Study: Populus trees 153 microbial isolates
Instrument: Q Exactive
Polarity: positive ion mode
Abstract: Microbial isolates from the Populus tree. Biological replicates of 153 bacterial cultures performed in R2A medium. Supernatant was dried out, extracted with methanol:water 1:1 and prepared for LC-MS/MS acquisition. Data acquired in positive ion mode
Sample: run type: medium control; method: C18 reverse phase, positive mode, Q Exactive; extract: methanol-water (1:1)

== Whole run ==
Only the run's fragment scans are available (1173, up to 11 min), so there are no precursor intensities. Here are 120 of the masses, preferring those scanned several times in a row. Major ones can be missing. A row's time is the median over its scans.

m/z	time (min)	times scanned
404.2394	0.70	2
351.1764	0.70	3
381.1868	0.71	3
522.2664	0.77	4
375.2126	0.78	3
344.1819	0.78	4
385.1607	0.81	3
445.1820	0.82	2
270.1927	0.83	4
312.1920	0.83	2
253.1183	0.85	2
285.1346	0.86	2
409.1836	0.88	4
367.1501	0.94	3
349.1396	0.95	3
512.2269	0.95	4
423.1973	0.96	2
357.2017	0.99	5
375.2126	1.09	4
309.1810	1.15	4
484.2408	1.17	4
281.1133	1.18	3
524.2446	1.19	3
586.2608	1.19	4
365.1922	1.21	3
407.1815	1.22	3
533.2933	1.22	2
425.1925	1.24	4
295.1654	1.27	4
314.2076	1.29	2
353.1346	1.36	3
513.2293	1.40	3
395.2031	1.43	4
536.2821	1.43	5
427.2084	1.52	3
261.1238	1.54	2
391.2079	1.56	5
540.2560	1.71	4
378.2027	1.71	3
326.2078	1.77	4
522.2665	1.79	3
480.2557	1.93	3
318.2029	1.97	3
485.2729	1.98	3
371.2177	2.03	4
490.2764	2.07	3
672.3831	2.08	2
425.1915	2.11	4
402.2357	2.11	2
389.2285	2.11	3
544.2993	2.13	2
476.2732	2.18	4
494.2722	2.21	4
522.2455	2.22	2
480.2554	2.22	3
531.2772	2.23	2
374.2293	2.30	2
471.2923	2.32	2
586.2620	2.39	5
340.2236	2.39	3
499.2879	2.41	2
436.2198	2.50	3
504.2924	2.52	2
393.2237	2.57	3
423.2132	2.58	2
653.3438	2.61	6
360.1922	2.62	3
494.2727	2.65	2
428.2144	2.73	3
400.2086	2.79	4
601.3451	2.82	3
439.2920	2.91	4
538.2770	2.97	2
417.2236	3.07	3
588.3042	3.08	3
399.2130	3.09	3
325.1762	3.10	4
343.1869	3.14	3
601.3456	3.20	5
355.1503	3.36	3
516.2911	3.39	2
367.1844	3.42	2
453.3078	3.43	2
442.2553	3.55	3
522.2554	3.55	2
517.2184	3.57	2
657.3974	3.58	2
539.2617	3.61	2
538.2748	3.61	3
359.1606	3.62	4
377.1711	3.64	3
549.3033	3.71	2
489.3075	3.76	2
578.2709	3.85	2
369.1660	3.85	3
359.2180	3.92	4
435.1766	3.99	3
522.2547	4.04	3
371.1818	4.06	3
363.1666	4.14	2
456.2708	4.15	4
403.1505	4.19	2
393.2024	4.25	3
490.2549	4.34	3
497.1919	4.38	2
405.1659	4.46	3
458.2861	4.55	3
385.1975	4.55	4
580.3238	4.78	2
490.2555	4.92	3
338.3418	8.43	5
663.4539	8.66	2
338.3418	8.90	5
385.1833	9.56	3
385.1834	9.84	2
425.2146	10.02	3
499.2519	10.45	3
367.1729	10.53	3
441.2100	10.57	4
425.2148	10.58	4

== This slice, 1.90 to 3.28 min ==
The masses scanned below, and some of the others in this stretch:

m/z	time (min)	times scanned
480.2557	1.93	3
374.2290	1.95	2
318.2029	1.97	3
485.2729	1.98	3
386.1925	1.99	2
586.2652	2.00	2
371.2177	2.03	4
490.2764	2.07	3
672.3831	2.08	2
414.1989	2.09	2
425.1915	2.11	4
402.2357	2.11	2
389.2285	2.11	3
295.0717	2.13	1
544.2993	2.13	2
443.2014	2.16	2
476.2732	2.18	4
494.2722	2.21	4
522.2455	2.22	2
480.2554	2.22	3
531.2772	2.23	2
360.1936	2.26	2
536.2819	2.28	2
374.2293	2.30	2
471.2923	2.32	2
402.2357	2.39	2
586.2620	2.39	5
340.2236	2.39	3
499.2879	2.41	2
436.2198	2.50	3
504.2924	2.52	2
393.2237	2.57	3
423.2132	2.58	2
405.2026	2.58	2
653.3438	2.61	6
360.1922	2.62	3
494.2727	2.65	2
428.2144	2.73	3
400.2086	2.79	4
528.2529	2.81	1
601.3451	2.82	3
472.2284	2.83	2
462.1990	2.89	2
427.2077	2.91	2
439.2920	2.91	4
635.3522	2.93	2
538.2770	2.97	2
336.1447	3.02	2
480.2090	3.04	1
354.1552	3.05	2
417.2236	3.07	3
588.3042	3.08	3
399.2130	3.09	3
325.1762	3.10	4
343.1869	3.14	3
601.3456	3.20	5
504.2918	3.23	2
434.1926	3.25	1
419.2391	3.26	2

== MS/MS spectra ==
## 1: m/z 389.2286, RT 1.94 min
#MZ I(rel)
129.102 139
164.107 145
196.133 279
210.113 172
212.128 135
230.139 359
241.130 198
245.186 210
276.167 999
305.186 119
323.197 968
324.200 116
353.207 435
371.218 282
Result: Ion C18H33N2O7+, likely [M+H]+ of C18H32N2O7; structure open.
Fragment ions:
- 371.218 C18H31N2O6+ (H2O lost)
- 353.207 C18H29N2O5+ (2 H2O lost)
- 323.197 C17H27N2O4+
- 305.186 C17H25N2O3+
- 245.186 C12H25N2O3+
- 230.139 C11H20NO4+
- 212.128 C11H18NO3+
- 210.113 C11H16NO3+
- 196.133 C11H18NO2+
- 164.107 C10H14NO+

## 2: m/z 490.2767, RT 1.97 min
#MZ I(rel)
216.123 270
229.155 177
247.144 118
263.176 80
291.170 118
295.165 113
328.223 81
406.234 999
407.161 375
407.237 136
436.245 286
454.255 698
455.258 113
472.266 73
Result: Best ion formula, uncertain: C22H40N3O9+.
Fragment ions:
- 472.266 C22H38N3O8+ (H2O lost)
- 454.255 C22H36N3O7+ (2 H2O lost)
- 436.245 C22H34N3O6+ (3 H2O lost)
- 406.234 C21H32N3O5+
- 328.223 C16H30N3O4+
- 295.165 C15H23N2O4+
- 263.176 C15H23N2O2+
- 247.144 C14H19N2O2+
- 229.155 C11H21N2O3+
- 216.123 C10H18NO4+

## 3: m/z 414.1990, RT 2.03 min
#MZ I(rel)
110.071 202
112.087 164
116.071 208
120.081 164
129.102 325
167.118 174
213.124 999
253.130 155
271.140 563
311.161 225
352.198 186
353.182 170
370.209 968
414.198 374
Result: Ion C20H29N3NaO5+, likely [M+Na]+ of C20H29N3O5; structure open. Another ion of the same compound would help confirm this.
Fragment ions:
- 414.198 C20H29N3NaO5+ (precursor)
- 311.161 C15H23N2O5+
- 213.124 C10H17N2O3+
- 167.118 C9H15N2O+
- 116.071 C5H10NO2+
- 112.087 C5H10N3+
- 110.071 C5H8N3+

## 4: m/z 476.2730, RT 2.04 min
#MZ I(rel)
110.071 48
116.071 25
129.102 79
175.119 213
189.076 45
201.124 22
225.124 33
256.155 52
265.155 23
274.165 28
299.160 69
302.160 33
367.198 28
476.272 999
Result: Low-mass fragments fit 116.071 C5H10NO2+, 110.071 C5H8N3+. Commonly read as 110.071 (histidine immonium), though other structures fit.

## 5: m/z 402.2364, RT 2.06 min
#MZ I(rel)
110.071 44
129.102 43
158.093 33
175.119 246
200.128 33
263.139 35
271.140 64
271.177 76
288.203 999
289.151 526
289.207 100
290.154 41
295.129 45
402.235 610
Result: Best ion formula, uncertain: C17H32N5O6+.
Fragment ions:
- 402.235 C17H32N5O6+ (precursor)
- 295.129 C14H19N2O5+
- 289.151 C11H21N4O5+
- 288.203 C12H26N5O3+
- 271.177 C12H23N4O3+
- 271.140 C11H19N4O4+
- 175.119 C6H15N4O2+
- 110.071 C5H8N3+

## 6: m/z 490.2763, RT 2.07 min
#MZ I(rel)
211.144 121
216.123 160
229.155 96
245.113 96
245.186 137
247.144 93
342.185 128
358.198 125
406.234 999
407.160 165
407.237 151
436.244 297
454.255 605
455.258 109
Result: Best ion formula, uncertain: C22H40N3O9+.
Fragment ions:
- 454.255 C22H36N3O7+ (2 H2O lost)
- 436.244 C22H34N3O6+ (3 H2O lost)
- 406.234 C21H32N3O5+
- 358.198 C16H28N3O6+
- 247.144 C14H19N2O2+
- 245.186 C12H25N2O3+
- 245.113 C10H17N2O5+
- 229.155 C11H21N2O3+
- 216.123 C10H18NO4+
- 211.144 C11H19N2O2+

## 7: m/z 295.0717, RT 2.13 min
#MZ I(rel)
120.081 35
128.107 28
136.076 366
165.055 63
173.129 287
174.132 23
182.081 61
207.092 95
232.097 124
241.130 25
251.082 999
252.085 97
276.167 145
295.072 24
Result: Precursor loses CO2 to 251.082. Ranked ion formulas (unconfirmed): C16H11N2O4+, score 0.29.

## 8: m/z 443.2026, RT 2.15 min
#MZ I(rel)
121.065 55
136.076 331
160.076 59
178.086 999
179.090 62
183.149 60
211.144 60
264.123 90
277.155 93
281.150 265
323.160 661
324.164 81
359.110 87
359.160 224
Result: Ion C20H31N2O9+, likely [M+H]+ of C20H30N2O9; structure open.
Fragment ions:
- 359.160 C19H23N2O5+
- 359.110 C14H19N2O9+ (C6H12 lost)
- 323.160 C16H23N2O5+
- 281.150 C14H21N2O4+
- 277.155 C15H21N2O3+
- 264.123 C14H18NO4+
- 211.144 C11H19N2O2+
- 183.149 C10H19N2O+
- 178.086 C10H12NO2+
- 160.076 C10H10NO+
- 121.065 C8H9O+

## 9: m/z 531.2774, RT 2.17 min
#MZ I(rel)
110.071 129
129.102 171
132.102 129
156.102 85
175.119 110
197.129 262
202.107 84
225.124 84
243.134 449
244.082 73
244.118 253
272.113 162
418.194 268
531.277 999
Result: Ion C22H39N6O9+, likely [M+H]+ of C22H38N6O9; structure open. This scan alone may not settle the call.
Fragment ions:
- 531.277 C22H39N6O9+ (precursor)
- 418.194 C16H28N5O8+
- 272.113 C12H18NO6+
- 244.118 C11H18NO5+
- 243.134 C11H19N2O4+
- 225.124 C11H17N2O3+
- 202.107 C9H16NO4+
- 197.129 C10H17N2O2+
- 175.119 C6H15N4O2+
- 156.102 C8H14NO2+
- 132.102 C6H14NO2+
- 110.071 C5H8N3+

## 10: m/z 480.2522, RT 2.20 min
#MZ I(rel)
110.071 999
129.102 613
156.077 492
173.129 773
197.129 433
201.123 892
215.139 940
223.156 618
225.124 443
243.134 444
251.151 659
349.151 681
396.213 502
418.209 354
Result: Low-mass fragments fit 173.129 C8H17N2O2+, 156.077 C6H10N3O2+, 110.071 C5H8N3+. Commonly read as 110.071 (histidine immonium), though other structures fit.

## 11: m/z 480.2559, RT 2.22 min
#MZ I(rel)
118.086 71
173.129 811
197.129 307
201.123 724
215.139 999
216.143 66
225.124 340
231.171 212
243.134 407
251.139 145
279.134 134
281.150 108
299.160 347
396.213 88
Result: Ion C20H38N3O10+, likely [M+H]+ of C20H37N3O10; structure open.
Fragment ions:
- 396.213 C19H30N3O6+
- 299.160 C14H23N2O5+
- 251.139 C13H19N2O3+
- 243.134 C11H19N2O4+
- 231.171 C11H23N2O3+
- 225.124 C11H17N2O3+
- 215.139 C10H19N2O3+
- 201.123 C9H17N2O3+
- 197.129 C10H17N2O2+
- 173.129 C8H17N2O2+
- 118.086 C5H12NO2+

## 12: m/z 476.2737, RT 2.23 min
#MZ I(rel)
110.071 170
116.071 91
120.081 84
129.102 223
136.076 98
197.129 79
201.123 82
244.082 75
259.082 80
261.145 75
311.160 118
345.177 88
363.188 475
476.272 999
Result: Low-mass fragments fit 116.071 C5H10NO2+, 110.071 C5H8N3+. Commonly read as 110.071 (histidine immonium), though other structures fit.

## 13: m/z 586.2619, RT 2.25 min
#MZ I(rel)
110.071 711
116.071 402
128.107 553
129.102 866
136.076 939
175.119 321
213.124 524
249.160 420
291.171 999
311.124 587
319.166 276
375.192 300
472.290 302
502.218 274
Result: Best ion formula, uncertain: C26H40N3O12+.
Fragment ions:
- 502.218 C25H32N3O8+
- 375.192 C20H27N2O5+
- 319.166 C17H23N2O4+
- 311.124 C14H19N2O6+
- 291.171 C16H23N2O3+
- 249.160 C14H21N2O2+
- 213.124 C10H17N2O3+
- 128.107 C7H14NO+
- 116.071 C5H10NO2+
- 110.071 C5H8N3+

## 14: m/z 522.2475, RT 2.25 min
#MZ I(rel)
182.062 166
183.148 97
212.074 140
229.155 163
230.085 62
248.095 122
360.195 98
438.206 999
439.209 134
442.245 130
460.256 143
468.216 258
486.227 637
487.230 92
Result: Precursor loses 2 H2O to 486.227, 3 H2O to 468.216.

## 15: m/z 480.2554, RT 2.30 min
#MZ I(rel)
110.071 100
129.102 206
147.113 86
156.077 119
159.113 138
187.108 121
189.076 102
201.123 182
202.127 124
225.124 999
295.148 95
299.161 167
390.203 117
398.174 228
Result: Ion C20H38N3O10+, likely [M+H]+ of C20H37N3O10; structure open. This scan alone may not settle the call.
Fragment ions:
- 390.203 C20H28N3O5+
- 299.161 C14H23N2O5+
- 225.124 C11H17N2O3+
- 201.123 C9H17N2O3+
- 189.076 C8H13O5+
- 187.108 C8H15N2O3+
- 159.113 C7H15N2O2+
- 156.077 C6H10N3O2+
- 147.113 C6H15N2O2+
- 110.071 C5H8N3+

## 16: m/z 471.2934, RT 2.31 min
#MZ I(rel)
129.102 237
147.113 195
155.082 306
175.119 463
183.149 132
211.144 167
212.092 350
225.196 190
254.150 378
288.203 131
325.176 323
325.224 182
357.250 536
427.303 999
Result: Precursor loses CO2 to 427.303. Low-mass fragments fit 155.082 C7H11N2O2+, 147.113 C6H15N2O2+. Ranked ion formulas (unconfirmed): C21H39N6O6+, score 0.11.

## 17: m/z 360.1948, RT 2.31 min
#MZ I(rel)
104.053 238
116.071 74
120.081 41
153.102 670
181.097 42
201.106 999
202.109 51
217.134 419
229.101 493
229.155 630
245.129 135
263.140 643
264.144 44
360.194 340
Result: Ion C16H30N3O4S+, likely [M+H]+ of C16H29N3O4S; structure open.
Fragment ions:
- 360.194 C16H30N3O4S+ (precursor)
- 245.129 C14H17N2O2+
- 229.155 C11H21N2O3+
- 229.101 C10H17N2O2S+
- 217.134 C13H17N2O+
- 201.106 C9H17N2OS+
- 181.097 C9H13N2O2+
- 153.102 C8H13N2O+
- 116.071 C5H10NO2+
- 104.053 C4H10NS+

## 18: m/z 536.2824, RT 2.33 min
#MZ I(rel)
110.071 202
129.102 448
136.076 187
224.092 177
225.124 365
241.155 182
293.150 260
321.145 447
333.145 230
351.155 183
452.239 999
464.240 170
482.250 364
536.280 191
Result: Precursor loses 3 H2O to 482.250. Low-mass fragments fit 110.071 C5H8N3+. Commonly read as 110.071 (histidine immonium), though other structures fit. Ranked ion formulas (unconfirmed): C24H38N7O7+, score 0.22.

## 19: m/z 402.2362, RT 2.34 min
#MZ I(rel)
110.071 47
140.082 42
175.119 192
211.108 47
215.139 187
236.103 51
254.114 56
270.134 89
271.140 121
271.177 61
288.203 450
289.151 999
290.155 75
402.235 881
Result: Best ion formula, uncertain: C17H32N5O6+.
Fragment ions:
- 402.235 C17H32N5O6+ (precursor)
- 289.151 C11H21N4O5+
- 288.203 C12H26N5O3+
- 271.177 C12H23N4O3+
- 271.140 C11H19N4O4+
- 270.134 C13H20NO5+
- 254.114 C11H16N3O4+
- 215.139 C10H19N2O3+
- 211.108 C10H15N2O3+
- 175.119 C6H15N4O2+
- 140.082 C6H10N3O+
- 110.071 C5H8N3+

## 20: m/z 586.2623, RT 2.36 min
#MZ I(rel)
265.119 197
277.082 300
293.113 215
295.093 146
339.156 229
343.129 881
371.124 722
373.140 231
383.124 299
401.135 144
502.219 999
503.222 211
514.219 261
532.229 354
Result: Precursor loses 3 H2O to 532.229.

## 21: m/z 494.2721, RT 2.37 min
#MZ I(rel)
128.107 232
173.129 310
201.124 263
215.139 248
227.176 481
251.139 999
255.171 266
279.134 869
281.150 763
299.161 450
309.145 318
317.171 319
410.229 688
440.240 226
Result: Precursor loses 3 H2O to 440.240. Low-mass fragments fit 173.129 C8H17N2O2+, 128.107 C7H14NO+.

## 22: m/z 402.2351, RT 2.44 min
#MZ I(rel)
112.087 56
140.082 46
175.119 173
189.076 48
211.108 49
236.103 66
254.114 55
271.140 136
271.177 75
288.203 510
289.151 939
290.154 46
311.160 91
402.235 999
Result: Best ion formula, uncertain: C17H32N5O6+.
Fragment ions:
- 402.235 C17H32N5O6+ (precursor)
- 311.160 C15H23N2O5+ (C2H9N3O lost)
- 289.151 C11H21N4O5+
- 288.203 C12H26N5O3+
- 271.177 C12H23N4O3+
- 271.140 C11H19N4O4+
- 254.114 C11H16N3O4+
- 211.108 C10H15N2O3+
- 189.076 C8H13O5+
- 175.119 C6H15N4O2+
- 140.082 C6H10N3O+
- 112.087 C5H10N3+

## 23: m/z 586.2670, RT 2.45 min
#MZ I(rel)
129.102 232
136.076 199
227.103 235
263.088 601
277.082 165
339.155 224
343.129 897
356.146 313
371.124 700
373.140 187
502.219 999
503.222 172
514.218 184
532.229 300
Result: No annotation.

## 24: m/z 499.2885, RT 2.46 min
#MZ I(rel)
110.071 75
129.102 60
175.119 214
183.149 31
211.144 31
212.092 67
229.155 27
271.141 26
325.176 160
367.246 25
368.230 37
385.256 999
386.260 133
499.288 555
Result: Best ion formula, uncertain: C22H39N6O7+.
Fragment ions:
- 499.288 C22H39N6O7+ (precursor)
- 385.256 C17H33N6O4+
- 325.176 C16H25N2O5+
- 212.092 C10H14NO4+
- 175.119 C6H15N4O2+
- 110.071 C5H8N3+

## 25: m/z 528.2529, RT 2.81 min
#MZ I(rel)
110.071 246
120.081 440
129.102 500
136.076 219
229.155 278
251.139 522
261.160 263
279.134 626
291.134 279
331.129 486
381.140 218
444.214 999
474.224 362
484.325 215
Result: Low-mass fragments fit 110.071 C5H8N3+. Commonly read as 110.071 (histidine immonium), though other structures fit.

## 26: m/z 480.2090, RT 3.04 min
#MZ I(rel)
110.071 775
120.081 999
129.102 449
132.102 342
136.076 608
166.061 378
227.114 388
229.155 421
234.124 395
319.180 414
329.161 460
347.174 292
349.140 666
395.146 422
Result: Low-mass fragments fit 132.102 C6H14NO2+, 110.071 C5H8N3+. Commonly read as 110.071 (histidine immonium), though other structures fit. Ranked ion formulas (unconfirmed): C21H30N5O8+, score 0.17.

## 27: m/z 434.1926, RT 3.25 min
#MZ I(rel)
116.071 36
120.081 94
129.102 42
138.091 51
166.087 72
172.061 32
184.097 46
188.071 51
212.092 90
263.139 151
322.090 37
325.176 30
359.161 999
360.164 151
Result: Ion C21H28N3O7+, likely [M+H]+ of C21H27N3O7; structure open.
Fragment ions:
- 359.161 C19H23N2O5+ (C2H5NO2 lost)
- 263.139 C14H19N2O3+
- 212.092 C10H14NO4+
- 188.071 C11H10NO2+
- 184.097 C9H14NO3+
- 166.087 C9H12NO2+
- 138.091 C8H12NO+

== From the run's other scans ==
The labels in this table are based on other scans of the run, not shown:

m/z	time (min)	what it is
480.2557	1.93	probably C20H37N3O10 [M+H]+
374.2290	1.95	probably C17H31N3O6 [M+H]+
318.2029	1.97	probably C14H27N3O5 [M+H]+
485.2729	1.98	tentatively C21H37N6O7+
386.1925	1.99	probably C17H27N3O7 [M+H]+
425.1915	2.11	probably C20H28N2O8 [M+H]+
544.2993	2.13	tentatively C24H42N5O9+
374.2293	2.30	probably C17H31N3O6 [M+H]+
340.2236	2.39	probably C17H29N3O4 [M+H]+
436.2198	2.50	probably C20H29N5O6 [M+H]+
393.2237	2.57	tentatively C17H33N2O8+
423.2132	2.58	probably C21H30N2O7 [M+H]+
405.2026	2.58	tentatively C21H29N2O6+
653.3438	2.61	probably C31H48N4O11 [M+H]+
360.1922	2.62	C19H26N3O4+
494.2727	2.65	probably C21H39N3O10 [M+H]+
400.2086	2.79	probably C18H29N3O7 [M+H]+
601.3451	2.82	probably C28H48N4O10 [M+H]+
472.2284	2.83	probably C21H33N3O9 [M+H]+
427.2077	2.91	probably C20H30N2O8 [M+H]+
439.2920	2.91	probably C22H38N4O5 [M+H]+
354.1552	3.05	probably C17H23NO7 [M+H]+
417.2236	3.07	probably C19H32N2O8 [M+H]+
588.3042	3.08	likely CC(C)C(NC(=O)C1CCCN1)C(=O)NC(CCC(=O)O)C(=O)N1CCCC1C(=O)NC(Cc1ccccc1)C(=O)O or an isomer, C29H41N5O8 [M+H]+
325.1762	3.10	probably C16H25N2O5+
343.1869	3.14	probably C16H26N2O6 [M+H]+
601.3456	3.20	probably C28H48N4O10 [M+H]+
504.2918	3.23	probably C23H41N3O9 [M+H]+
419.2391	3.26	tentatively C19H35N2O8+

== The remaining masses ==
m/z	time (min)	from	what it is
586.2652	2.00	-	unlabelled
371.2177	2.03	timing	probably [M+H-H2O]+ of the molecule that gives 389.2285 (C18H32N2O7)
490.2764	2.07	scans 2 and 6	tentatively C22H40N3O9+
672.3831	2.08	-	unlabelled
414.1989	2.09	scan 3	probably C20H29N3O5 [M+Na]+
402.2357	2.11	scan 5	tentatively C17H32N5O6+
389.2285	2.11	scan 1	probably C18H32N2O7 [M+H]+
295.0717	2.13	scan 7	unlabelled
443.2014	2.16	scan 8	probably C20H30N2O9 [M+H]+
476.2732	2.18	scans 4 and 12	unlabelled
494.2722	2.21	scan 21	unlabelled
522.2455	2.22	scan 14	unlabelled
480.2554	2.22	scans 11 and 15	probably C20H37N3O10 [M+H]+
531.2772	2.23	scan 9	probably C22H38N6O9 [M+H]+
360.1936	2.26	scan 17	probably C16H29N3O4S [M+H]+
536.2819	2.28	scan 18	unlabelled
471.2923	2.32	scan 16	unlabelled
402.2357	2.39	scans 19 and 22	tentatively C17H32N5O6+
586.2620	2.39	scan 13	tentatively C26H40N3O12+
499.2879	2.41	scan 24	tentatively C22H39N6O7+
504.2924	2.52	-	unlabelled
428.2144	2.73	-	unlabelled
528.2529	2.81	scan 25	unlabelled
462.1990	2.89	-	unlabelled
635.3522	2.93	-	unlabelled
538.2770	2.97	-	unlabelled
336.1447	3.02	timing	probably [M+H-H2O]+ of the molecule that gives 354.1552 (C17H23NO7)
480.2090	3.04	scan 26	unlabelled
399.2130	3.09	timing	probably [M+H-H2O]+ of the molecule that gives 417.2236 (C19H32N2O8)
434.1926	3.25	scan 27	probably C21H27N3O7 [M+H]+

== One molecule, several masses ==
- At 2.11 min, 2 masses probably come from one molecule, C18H32N2O7: 389.2285 [M+H]+ and 371.2177 [M+H-H2O]+.
- At 3.05 min, 2 masses probably come from one molecule, C17H23NO7: 354.1552 [M+H]+ and 336.1447 [M+H-H2O]+.
- At 3.07 min, 2 masses probably come from one molecule, C19H32N2O8: 417.2236 [M+H]+ and 399.2130 [M+H-H2O]+.